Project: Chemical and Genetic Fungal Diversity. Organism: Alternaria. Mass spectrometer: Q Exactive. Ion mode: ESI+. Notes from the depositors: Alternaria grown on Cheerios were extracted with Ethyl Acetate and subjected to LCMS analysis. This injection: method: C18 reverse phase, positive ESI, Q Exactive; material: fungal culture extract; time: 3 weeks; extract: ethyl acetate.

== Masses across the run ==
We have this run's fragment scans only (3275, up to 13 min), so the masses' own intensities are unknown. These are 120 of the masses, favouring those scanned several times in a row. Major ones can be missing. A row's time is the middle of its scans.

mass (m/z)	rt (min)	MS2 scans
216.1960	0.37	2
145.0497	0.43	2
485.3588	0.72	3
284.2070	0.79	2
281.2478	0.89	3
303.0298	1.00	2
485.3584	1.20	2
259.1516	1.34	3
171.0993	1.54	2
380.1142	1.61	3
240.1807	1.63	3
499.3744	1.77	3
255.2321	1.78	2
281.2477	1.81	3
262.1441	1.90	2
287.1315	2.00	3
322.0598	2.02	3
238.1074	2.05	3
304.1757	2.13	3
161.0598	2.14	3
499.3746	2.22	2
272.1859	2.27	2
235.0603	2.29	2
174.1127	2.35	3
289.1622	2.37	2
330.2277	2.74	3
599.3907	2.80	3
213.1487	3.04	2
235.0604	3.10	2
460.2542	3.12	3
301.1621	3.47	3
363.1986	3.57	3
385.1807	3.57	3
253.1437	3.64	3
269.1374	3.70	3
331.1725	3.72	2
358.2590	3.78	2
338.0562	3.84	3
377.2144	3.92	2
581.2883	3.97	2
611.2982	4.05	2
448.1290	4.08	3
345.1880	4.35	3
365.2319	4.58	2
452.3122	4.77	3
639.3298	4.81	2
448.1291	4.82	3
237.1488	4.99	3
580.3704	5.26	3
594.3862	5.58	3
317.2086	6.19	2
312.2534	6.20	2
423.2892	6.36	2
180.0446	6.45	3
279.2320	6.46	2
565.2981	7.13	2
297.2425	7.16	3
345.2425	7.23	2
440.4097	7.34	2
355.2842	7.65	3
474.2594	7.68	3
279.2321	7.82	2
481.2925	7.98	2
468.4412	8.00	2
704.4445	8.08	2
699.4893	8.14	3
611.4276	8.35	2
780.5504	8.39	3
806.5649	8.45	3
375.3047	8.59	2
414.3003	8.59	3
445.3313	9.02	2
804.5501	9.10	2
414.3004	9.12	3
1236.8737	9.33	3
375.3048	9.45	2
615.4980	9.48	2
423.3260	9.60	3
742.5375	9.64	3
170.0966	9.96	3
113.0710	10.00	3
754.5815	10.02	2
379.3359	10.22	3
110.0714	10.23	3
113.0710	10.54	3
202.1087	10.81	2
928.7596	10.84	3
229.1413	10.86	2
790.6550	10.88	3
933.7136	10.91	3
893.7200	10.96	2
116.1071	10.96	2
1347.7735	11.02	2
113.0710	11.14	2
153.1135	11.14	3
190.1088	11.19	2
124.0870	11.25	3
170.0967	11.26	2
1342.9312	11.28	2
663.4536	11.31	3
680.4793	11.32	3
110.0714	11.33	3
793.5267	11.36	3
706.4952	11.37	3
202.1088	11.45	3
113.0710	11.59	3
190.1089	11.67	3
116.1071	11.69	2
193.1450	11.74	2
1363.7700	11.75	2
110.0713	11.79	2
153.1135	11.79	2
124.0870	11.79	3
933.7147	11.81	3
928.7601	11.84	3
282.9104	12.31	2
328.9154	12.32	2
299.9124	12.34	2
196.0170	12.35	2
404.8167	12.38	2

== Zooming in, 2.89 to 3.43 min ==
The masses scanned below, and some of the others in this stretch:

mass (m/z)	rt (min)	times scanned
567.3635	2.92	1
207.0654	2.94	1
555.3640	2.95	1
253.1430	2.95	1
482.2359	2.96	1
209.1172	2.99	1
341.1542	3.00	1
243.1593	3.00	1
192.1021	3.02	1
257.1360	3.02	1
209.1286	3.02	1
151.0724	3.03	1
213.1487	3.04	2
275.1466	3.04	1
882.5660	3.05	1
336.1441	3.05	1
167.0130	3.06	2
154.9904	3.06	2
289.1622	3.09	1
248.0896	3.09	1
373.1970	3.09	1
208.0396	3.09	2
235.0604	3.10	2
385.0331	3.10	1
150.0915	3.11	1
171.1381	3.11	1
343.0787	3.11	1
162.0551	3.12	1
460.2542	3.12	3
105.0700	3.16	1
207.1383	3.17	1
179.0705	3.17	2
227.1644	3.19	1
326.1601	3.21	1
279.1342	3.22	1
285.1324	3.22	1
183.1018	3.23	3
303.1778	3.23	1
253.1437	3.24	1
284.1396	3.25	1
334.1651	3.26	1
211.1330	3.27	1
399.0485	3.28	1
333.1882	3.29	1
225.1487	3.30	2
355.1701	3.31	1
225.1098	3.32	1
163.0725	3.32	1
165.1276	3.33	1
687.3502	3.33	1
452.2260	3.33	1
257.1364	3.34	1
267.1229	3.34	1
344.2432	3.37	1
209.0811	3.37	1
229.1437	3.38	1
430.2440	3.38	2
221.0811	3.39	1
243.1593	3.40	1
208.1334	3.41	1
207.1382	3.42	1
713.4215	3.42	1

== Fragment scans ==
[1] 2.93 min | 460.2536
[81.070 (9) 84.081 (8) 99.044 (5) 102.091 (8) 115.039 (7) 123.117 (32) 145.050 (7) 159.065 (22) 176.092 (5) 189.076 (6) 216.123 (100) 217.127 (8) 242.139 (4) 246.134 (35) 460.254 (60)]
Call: Ion formula probably C22H38NO9+. (p = 0.87).
Annotated peaks:
460.254: C22H38NO9+ precursor
246.134: C11H20NO5+
242.139: C12H20NO4+
216.123: C10H18NO4+
189.076: C8H13O5+
176.092: C7H14NO4+
159.065: C7H11O4+
145.050: C6H9O4+
123.117: C9H15+
115.039: C5H7O3+
102.091: C5H12NO+
99.044: C5H7O2+
84.081: C5H10N+
81.070: C6H9+

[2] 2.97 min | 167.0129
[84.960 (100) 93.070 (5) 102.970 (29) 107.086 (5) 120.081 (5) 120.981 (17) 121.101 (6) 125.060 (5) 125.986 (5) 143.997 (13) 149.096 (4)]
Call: Reads as inorganic or metal-containing ion. (p = 0.80)

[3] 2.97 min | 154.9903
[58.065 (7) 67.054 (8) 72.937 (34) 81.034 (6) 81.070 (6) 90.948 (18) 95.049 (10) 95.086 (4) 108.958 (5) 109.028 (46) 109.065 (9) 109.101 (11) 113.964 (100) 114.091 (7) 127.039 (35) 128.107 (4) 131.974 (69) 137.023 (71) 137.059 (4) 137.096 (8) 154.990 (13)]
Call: Probably not a sample metabolite as such: iron adduct ion, FeC4H7N2O+. (p = 0.93)

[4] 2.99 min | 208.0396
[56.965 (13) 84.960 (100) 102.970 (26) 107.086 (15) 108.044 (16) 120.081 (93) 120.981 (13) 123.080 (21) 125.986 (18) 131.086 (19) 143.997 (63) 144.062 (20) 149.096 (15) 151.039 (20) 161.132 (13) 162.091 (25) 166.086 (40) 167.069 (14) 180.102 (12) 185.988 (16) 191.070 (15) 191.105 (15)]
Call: Probably not a sample metabolite as such: calcium adduct ion, CaC7H10N3O2+. This scan alone may not settle the call. (p = 0.79)

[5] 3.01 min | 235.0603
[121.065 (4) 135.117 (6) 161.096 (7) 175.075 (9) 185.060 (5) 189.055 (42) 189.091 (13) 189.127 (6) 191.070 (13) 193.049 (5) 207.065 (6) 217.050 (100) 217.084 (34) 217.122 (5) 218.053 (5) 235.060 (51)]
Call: C12H11O5+; most likely C12H10O5 as [M+H]+. No structure assigned. (p = 0.91).
Annotated peaks:
235.060: C12H11O5+ precursor
217.050: C12H9O4+
207.065: C11H11O4+
193.049: C10H9O4+
191.070: C11H11O3+
189.055: C11H9O3+
121.065: C8H9O+
Structure candidates for C12H10O5 [M+H]+, most likely first:
Cc1cc(=O)c2c(CC(=O)O)cc(O)cc2o1 0.12
Anhydrobrazilic Acid, COc1ccc2c(=O)c(CC(=O)O)coc2c1 0.08
6-acetyl-5,7-dihydroxy-2-methylchromen-4-one, CC(=O)c1c(O)cc2oc(C)cc(=O)c2c1O 0.04
none of these 0.76

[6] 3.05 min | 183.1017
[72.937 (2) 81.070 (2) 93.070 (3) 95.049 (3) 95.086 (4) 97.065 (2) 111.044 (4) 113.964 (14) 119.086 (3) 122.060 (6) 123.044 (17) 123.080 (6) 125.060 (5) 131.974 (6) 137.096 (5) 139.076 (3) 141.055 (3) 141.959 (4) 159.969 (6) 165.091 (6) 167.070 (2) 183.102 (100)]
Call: C10H15O3+; most likely C10H14O3 as [M+H]+. No structure assigned. (p = 0.86).
Annotated peaks:
183.102: C10H15O3+ precursor
167.070: C9H11O3+
165.091: C10H13O2+
141.055: C7H9O3+
139.076: C8H11O2+
137.096: C9H13O+
125.060: C7H9O2+
123.080: C8H11O+
123.044: C7H7O2+
119.086: C9H11+
111.044: C6H7O2+
97.065: C6H9O+
95.086: C7H11+
95.049: C6H7O+
93.070: C7H9+
81.070: C6H9+

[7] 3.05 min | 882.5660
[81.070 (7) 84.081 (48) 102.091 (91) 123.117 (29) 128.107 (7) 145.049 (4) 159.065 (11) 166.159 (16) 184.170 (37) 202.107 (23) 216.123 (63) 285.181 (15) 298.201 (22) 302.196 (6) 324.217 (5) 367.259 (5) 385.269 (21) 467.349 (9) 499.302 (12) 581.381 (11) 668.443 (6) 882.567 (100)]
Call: Fragments with one fitting formula: 166.159 C11H20N+, 159.065 C7H11O4+, 128.107 C7H14NO+, 123.117 C9H15+, 102.091 C5H12NO+, 84.081 C5H10N+, 81.070 C6H9+. Possible markers: 84.081 (lysine or pipecolate immonium).

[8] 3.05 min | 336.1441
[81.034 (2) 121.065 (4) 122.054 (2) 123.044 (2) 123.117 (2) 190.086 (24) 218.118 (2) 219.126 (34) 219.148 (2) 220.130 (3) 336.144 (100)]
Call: C17H22NO6+; most likely C17H21NO6 as [M+H]+. No structure assigned. (p = 0.76).
Annotated peaks:
336.144: C17H22NO6+ precursor
219.126: C13H17NO2+•
218.118: C13H16NO2+
190.086: C11H12NO2+
123.117: C9H15+
123.044: C7H7O2+
121.065: C8H9O+
81.034: C5H5O+

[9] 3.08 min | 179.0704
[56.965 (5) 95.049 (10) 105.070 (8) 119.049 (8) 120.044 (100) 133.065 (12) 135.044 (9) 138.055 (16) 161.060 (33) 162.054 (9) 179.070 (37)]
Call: C10H11O3+; most likely C10H10O3 as [M+H]+. No structure assigned.

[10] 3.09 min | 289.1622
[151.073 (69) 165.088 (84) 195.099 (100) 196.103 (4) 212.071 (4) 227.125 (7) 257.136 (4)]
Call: Tentatively COCN(CO)c1nc(N)nc(N(COC)COC)n1 (C10H20N6O4, [M+H]+). (p = 0.50). Likely class: Organooxygen compounds.
Annotated peaks:
257.136: C9H17N6O3+
227.125: C8H15N6O2+
195.099: C7H11N6O+
Structure candidates for C10H20N6O4 [M+H]+, most likely first:
COCN(CO)c1nc(N)nc(N(COC)COC)n1 0.50
COCNc1nc(NCOC)nc(N(CO)COC)n1 0.13
none of these 0.37

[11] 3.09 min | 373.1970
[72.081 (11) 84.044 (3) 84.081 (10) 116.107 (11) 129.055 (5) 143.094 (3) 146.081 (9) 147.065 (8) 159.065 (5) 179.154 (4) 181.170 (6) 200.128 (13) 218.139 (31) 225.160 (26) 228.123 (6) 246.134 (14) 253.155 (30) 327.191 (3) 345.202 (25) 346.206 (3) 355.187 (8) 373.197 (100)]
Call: C17H29N2O7+; most likely C17H28N2O7 as [M+H]+. No structure assigned. (p = 0.84).
Annotated peaks:
373.197: C17H29N2O7+ precursor
355.187: C17H27N2O6+
345.202: C16H29N2O6+
327.191: C16H27N2O5+
253.155: C13H21N2O3+
246.134: C11H20NO5+
228.123: C11H18NO4+
225.160: C12H21N2O2+
218.139: C10H20NO4+
200.128: C10H18NO3+
181.170: C11H21N2+
179.154: C11H19N2+
159.065: C7H11O4+
147.065: C6H11O4+
146.081: C6H12NO3+
129.055: C6H9O3+
116.107: C6H14NO+
84.081: C5H10N+
84.044: C4H6NO+
72.081: C4H10N+

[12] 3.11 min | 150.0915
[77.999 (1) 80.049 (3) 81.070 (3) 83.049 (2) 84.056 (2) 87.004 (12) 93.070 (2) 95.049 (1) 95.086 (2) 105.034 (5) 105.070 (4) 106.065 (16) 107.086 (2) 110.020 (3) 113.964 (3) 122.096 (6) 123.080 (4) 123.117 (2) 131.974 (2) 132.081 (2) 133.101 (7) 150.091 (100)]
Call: Ion formula C9H12NO+; adduct and structure open. (p = 0.99).
Annotated peaks:
150.091: C9H12NO+ precursor
132.081: C9H10N+
123.080: C8H11O+
122.096: C8H12N+
107.086: C8H11+
106.065: C7H8N+
105.070: C8H9+
105.034: C7H5O+
95.086: C7H11+
95.049: C6H7O+
93.070: C7H9+
83.049: C5H7O+
81.070: C6H9+
80.049: C5H6N+

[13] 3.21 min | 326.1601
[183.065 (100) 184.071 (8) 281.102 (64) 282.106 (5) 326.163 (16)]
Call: Ion formula C16H24NO6+; adduct and structure open. (p = 0.98).
Annotated peaks:
326.163: C16H24NO6+ precursor
281.102: C14H17O6+
183.065: C9H11O4+

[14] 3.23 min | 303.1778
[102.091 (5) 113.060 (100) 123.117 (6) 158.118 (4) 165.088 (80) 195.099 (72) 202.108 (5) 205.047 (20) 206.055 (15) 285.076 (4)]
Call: Ion formula C11H23N6O4+; adduct and structure open. (p = 0.90).
Annotated peaks:
165.088: C6H9N6+
158.118: C8H16NO2+
113.060: C6H9O2+
102.091: C5H12NO+

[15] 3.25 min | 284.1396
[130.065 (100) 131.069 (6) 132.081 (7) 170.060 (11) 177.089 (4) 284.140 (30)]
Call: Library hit: cyclo(L-Trp-L-Pro); C16H17N3O2; [M+H]+; O=C1NC(Cc2c[nH]c3ccccc23)C(=O)N2CCCC12. Class: Organic acids and derivatives / Carboxylic acids and derivatives.
Annotated peaks:
284.140: C16H18N3O2+ precursor
170.060: C11H8NO+
132.081: C9H10N+ (piece *Cc1c[nH]c2ccccc12)
130.065: C9H8N+ indolylmethyl (quinolinium)

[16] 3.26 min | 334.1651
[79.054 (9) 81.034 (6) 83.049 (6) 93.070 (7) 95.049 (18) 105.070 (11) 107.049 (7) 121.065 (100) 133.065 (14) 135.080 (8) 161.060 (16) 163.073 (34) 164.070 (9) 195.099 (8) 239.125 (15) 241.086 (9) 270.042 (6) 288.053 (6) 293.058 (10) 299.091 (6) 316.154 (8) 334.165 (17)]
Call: Ion formula C18H24NO5+; adduct and structure open. (p = 1.00).
Annotated peaks:
334.165: C18H24NO5+ precursor
316.154: C18H22NO4+
241.086: C15H13O3+
164.070: C9H10NO2+
161.060: C10H9O2+
135.080: C9H11O+
133.065: C9H9O+
121.065: C8H9O+
107.049: C7H7O+
105.070: C8H9+
95.049: C6H7O+
93.070: C7H9+
83.049: C5H7O+
81.034: C5H5O+
79.054: C6H7+

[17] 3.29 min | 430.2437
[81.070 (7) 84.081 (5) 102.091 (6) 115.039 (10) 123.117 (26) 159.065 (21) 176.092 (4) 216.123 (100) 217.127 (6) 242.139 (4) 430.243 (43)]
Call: [M+H]+ of C21H35NO8, probably COC(=O)CCC(=O)OCCN1C(C)(C)CC(OC(=O)CCC(=O)OC)CC1(C)C. (p = 0.78). Likely class: Carboxylic acids and derivatives.
Annotated peaks:
430.243: C21H36NO8+ precursor
242.139: C12H20NO4+
216.123: C10H18NO4+
176.092: C7H14NO4+
159.065: C7H11O4+ (piece *CCOC(=O)CCC(=O)OC)
123.117: C9H15+
115.039: C5H7O3+ (piece *C(=O)CCC(=O)OC)
102.091: C5H12NO+
84.081: C5H10N+ tetrahydropyridinium (piperidine type)
81.070: C6H9+
Structure candidates for C21H35NO8 [M+H]+, most likely first:
COC(=O)CCC(=O)OCCN1C(C)(C)CC(OC(=O)CCC(=O)OC)CC1(C)C 0.78
none of these 0.22

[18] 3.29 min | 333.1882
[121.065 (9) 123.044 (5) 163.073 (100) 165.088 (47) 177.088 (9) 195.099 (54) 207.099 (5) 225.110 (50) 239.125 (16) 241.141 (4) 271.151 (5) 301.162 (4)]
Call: Tentatively COCNc1nc(N(CO)COC)nc(N(COC)COC)n1 or a related isomer (C12H24N6O5, [M+H]+). (p = 0.51).
Annotated peaks:
301.162: C11H21N6O4+
271.151: C10H19N6O3+
241.141: C9H17N6O2+
239.125: C9H15N6O2+
177.088: C7H9N6+
165.088: C6H9N6+
163.073: C6H7N6+
123.044: C7H7O2+
121.065: C8H9O+

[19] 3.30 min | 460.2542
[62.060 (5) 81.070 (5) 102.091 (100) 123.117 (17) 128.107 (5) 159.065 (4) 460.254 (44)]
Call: Ion formula probably C22H38NO9+. This scan alone may not settle the call. (p = 0.77).
Annotated peaks:
460.254: C22H38NO9+ precursor
159.065: C7H11O4+
128.107: C7H14NO+
123.117: C9H15+
102.091: C5H12NO+
81.070: C6H9+
62.060: C2H8NO+

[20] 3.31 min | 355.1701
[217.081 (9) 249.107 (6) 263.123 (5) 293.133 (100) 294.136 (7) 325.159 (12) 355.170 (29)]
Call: Appears at about the same time as scan 18, and the two masses fit one molecule, C12H24N6O5, as [M+H]+ there and [M+Na]+ here. The ion is then C12H24N6NaO5+.
Annotated peaks:
355.170: C12H24N6NaO5+ precursor
325.159: C11H22N6NaO4+
293.133: C10H18N6NaO3+
263.123: C9H16N6NaO2+
249.107: C8H14N6NaO2+
Structure candidates for C12H24N6O5 [M+Na]+, most likely first:
COCN(COC)c1nc(NCO)nc(N(COC)COC)n1 0.20
COCNc1nc(N(CO)COC)nc(N(COC)COC)n1 0.15
none of these 0.65

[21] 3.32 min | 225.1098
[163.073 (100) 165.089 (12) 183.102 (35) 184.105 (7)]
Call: Formula candidates: C10H18NaO4+ 0.20. Precursor loses C2H4O2 to 165.089.

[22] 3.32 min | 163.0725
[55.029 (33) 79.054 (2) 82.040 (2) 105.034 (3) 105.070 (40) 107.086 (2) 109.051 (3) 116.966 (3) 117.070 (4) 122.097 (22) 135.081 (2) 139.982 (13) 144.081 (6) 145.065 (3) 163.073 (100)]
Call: Fragments with one fitting formula: 109.051 C4H5N4+, 107.086 C8H11+, 82.040 C3H4N3+, 55.029 C2H3N2+.

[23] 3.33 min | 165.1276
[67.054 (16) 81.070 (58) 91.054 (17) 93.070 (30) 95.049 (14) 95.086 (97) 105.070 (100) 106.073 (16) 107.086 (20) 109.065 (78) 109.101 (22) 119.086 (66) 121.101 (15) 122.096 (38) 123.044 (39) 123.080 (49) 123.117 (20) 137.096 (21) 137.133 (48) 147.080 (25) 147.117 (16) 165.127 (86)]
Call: Ion formula C11H17O+; adduct and structure open. (p = 1.00). Likely class: Organooxygen compounds.
Annotated peaks:
165.127: C11H17O+ precursor
147.117: C11H15+
137.133: C10H17+
137.096: C9H13O+
123.117: C9H15+
123.080: C8H11O+
121.101: C9H13+
119.086: C9H11+
109.101: C8H13+
109.065: C7H9O+
107.086: C8H11+
105.070: C8H9+
95.086: C7H11+
95.049: C6H7O+
93.070: C7H9+
91.054: C7H7+
81.070: C6H9+
67.054: C5H7+

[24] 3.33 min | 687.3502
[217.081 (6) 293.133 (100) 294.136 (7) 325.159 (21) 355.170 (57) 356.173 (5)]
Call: Elutes with scan 18, and together they fit one molecule, C12H24N6O5, as [M+H]+ there and [2M+Na]+ here. So this ion is probably C24H48N12NaO10+.
Annotated peaks:
355.170: C12H24N6NaO5+
217.081: C7H10N6NaO+

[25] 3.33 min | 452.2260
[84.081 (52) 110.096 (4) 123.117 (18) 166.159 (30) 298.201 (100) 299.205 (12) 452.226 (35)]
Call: Appears at about the same time as scan 17, and together they fit one molecule, C21H35NO8, as [M+H]+ there and [M+Na]+ here. Tentatively COC(=O)CCC(=O)OCCN1C(C)(C)CC(OC(=O)CCC(=O)OC)CC1(C)C (C21H35NO8, [M+Na]+). (p = 0.52).
Annotated peaks:
452.226: C21H35NNaO8+ precursor
298.201: C16H28NO4+
166.159: C11H20N+
123.117: C9H15+
110.096: C7H12N+
84.081: C5H10N+
Structure candidates for C21H35NO8 [M+Na]+, most likely first:
COC(=O)CCC(=O)OCCN1C(C)(C)CC(OC(=O)CCC(=O)OC)CC1(C)C 0.52
none of these 0.48

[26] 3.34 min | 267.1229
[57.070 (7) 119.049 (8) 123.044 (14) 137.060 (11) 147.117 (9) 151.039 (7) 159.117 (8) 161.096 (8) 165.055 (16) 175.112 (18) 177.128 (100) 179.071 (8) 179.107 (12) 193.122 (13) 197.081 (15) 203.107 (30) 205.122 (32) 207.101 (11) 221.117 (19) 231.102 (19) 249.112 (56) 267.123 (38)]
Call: Ion formula C14H19O5+; adduct and structure open. (p = 0.99).
Annotated peaks:
267.123: C14H19O5+ precursor
249.112: C14H17O4+
231.102: C14H15O3+
221.117: C13H17O3+
207.101: C12H15O3+
205.122: C13H17O2+
203.107: C13H15O2+
197.081: C10H13O4+
193.122: C12H17O2+
179.107: C11H15O2+
179.071: C10H11O3+
177.128: C12H17O+
175.112: C12H15O+
165.055: C9H9O3+
161.096: C11H13O+
159.117: C12H15+
151.039: C8H7O3+
147.117: C11H15+
137.060: C8H9O2+
123.044: C7H7O2+
119.049: C8H7O+
57.070: C4H9+

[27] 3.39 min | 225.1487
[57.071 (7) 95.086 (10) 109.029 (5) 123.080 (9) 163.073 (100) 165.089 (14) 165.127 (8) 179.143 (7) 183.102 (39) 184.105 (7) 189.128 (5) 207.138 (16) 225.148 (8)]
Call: C13H21O3+; most likely C13H20O3 as [M+H]+. No structure assigned. Some main peaks are unassigned, so the spectrum may be mixed.

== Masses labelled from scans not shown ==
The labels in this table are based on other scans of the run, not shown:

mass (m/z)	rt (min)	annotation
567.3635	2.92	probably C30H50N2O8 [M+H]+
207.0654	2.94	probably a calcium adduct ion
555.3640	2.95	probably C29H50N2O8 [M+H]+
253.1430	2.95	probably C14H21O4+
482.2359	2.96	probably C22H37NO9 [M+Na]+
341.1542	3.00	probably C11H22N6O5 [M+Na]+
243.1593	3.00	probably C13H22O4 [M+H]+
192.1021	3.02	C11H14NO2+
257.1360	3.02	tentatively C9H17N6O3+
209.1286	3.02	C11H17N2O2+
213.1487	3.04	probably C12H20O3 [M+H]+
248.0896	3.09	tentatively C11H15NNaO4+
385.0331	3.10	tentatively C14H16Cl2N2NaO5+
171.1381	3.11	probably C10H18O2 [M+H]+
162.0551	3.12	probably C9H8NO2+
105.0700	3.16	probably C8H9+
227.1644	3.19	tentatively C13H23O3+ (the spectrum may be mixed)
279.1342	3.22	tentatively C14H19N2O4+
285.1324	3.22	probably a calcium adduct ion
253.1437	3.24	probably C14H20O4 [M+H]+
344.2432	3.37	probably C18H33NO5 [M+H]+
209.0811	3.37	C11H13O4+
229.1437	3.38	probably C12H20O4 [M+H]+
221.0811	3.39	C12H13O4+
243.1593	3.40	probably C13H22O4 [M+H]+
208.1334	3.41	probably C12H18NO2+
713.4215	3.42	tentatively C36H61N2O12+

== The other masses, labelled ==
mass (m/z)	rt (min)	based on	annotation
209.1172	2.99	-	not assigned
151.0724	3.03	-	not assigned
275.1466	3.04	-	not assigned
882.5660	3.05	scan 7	not assigned
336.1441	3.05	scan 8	probably C17H21NO6 [M+H]+
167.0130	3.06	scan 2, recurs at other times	probably an inorganic or metal-containing ion (perhaps background, or a peak's tail)
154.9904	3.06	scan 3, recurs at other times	probably an iron adduct ion (perhaps background, or a peak's tail)
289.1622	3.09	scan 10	tentatively COCN(CO)c1nc(N)nc(N(COC)COC)n1, C10H20N6O4 [M+H]+, usually a lab contaminant
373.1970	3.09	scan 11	probably C17H28N2O7 [M+H]+
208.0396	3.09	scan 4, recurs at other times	probably a calcium adduct ion (perhaps background, or a peak's tail)
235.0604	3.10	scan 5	probably C12H10O5 [M+H]+
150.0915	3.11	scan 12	C9H12NO+
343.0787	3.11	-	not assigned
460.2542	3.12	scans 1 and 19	tentatively C22H38NO9+
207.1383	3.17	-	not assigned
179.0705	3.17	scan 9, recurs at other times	probably C10H10O3 [M+H]+ (perhaps background, or a peak's tail)
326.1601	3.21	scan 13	C16H24NO6+
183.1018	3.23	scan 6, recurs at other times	probably C10H14O3 [M+H]+ (perhaps background, or a peak's tail)
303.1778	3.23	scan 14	C11H23N6O4+
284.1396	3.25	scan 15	putatively cyclo(L-Trp-L-Pro), C16H17N3O2 [M+H]+
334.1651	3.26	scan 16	C18H24NO5+
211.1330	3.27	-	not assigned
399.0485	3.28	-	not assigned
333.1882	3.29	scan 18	tentatively COCNc1nc(N(CO)COC)nc(N(COC)COC)n1 or an isomer, C12H24N6O5 [M+H]+, usually a lab contaminant
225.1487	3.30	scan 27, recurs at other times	probably C13H20O3 [M+H]+ (the spectrum may be mixed) (perhaps background, or a peak's tail)
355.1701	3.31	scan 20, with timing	probably [M+Na]+ of the molecule that gives 333.1882 (tentatively COCNc1nc(N(CO)COC)nc(N(COC)COC)n1 or an isomer), usually a lab contaminant
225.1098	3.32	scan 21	not assigned
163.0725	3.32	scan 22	not assigned
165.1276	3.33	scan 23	C11H17O+
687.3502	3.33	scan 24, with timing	probably [2M+Na]+ of the molecule that gives 333.1882 (tentatively COCNc1nc(N(CO)COC)nc(N(COC)COC)n1 or an isomer), usually a lab contaminant
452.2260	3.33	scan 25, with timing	probably [M+Na]+ of the molecule that gives 430.2440 (C21H35NO8), usually a lab contaminant
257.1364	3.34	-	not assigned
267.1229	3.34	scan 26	C14H19O5+
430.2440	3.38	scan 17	likely COC(=O)CCC(=O)OCCN1C(C)(C)CC(OC(=O)CCC(=O)OC)CC1(C)C, C21H35NO8 [M+H]+, usually a lab contaminant
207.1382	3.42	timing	probably [M+H-2H2O]+ of the molecule that gives 243.1593 (C13H22O4)

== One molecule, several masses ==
- At 3.29 min, 3 masses probably come from one molecule, tentatively COCNc1nc(N(CO)COC)nc(N(COC)COC)n1 or an isomer (C12H24N6O5), usually a lab contaminant: 333.1882 [M+H]+, 355.1701 [M+Na]+ and 687.3502 [2M+Na]+.
- At 3.38 min, 2 masses probably come from one molecule, likely COC(=O)CCC(=O)OCCN1C(C)(C)CC(OC(=O)CCC(=O)OC)CC1(C)C (C21H35NO8), usually a lab contaminant: 430.2440 [M+H]+ and 452.2260 [M+Na]+.
- At 3.40 min, 2 masses probably come from one molecule, C13H22O4: 243.1593 [M+H]+ and 207.1382 [M+H-2H2O]+.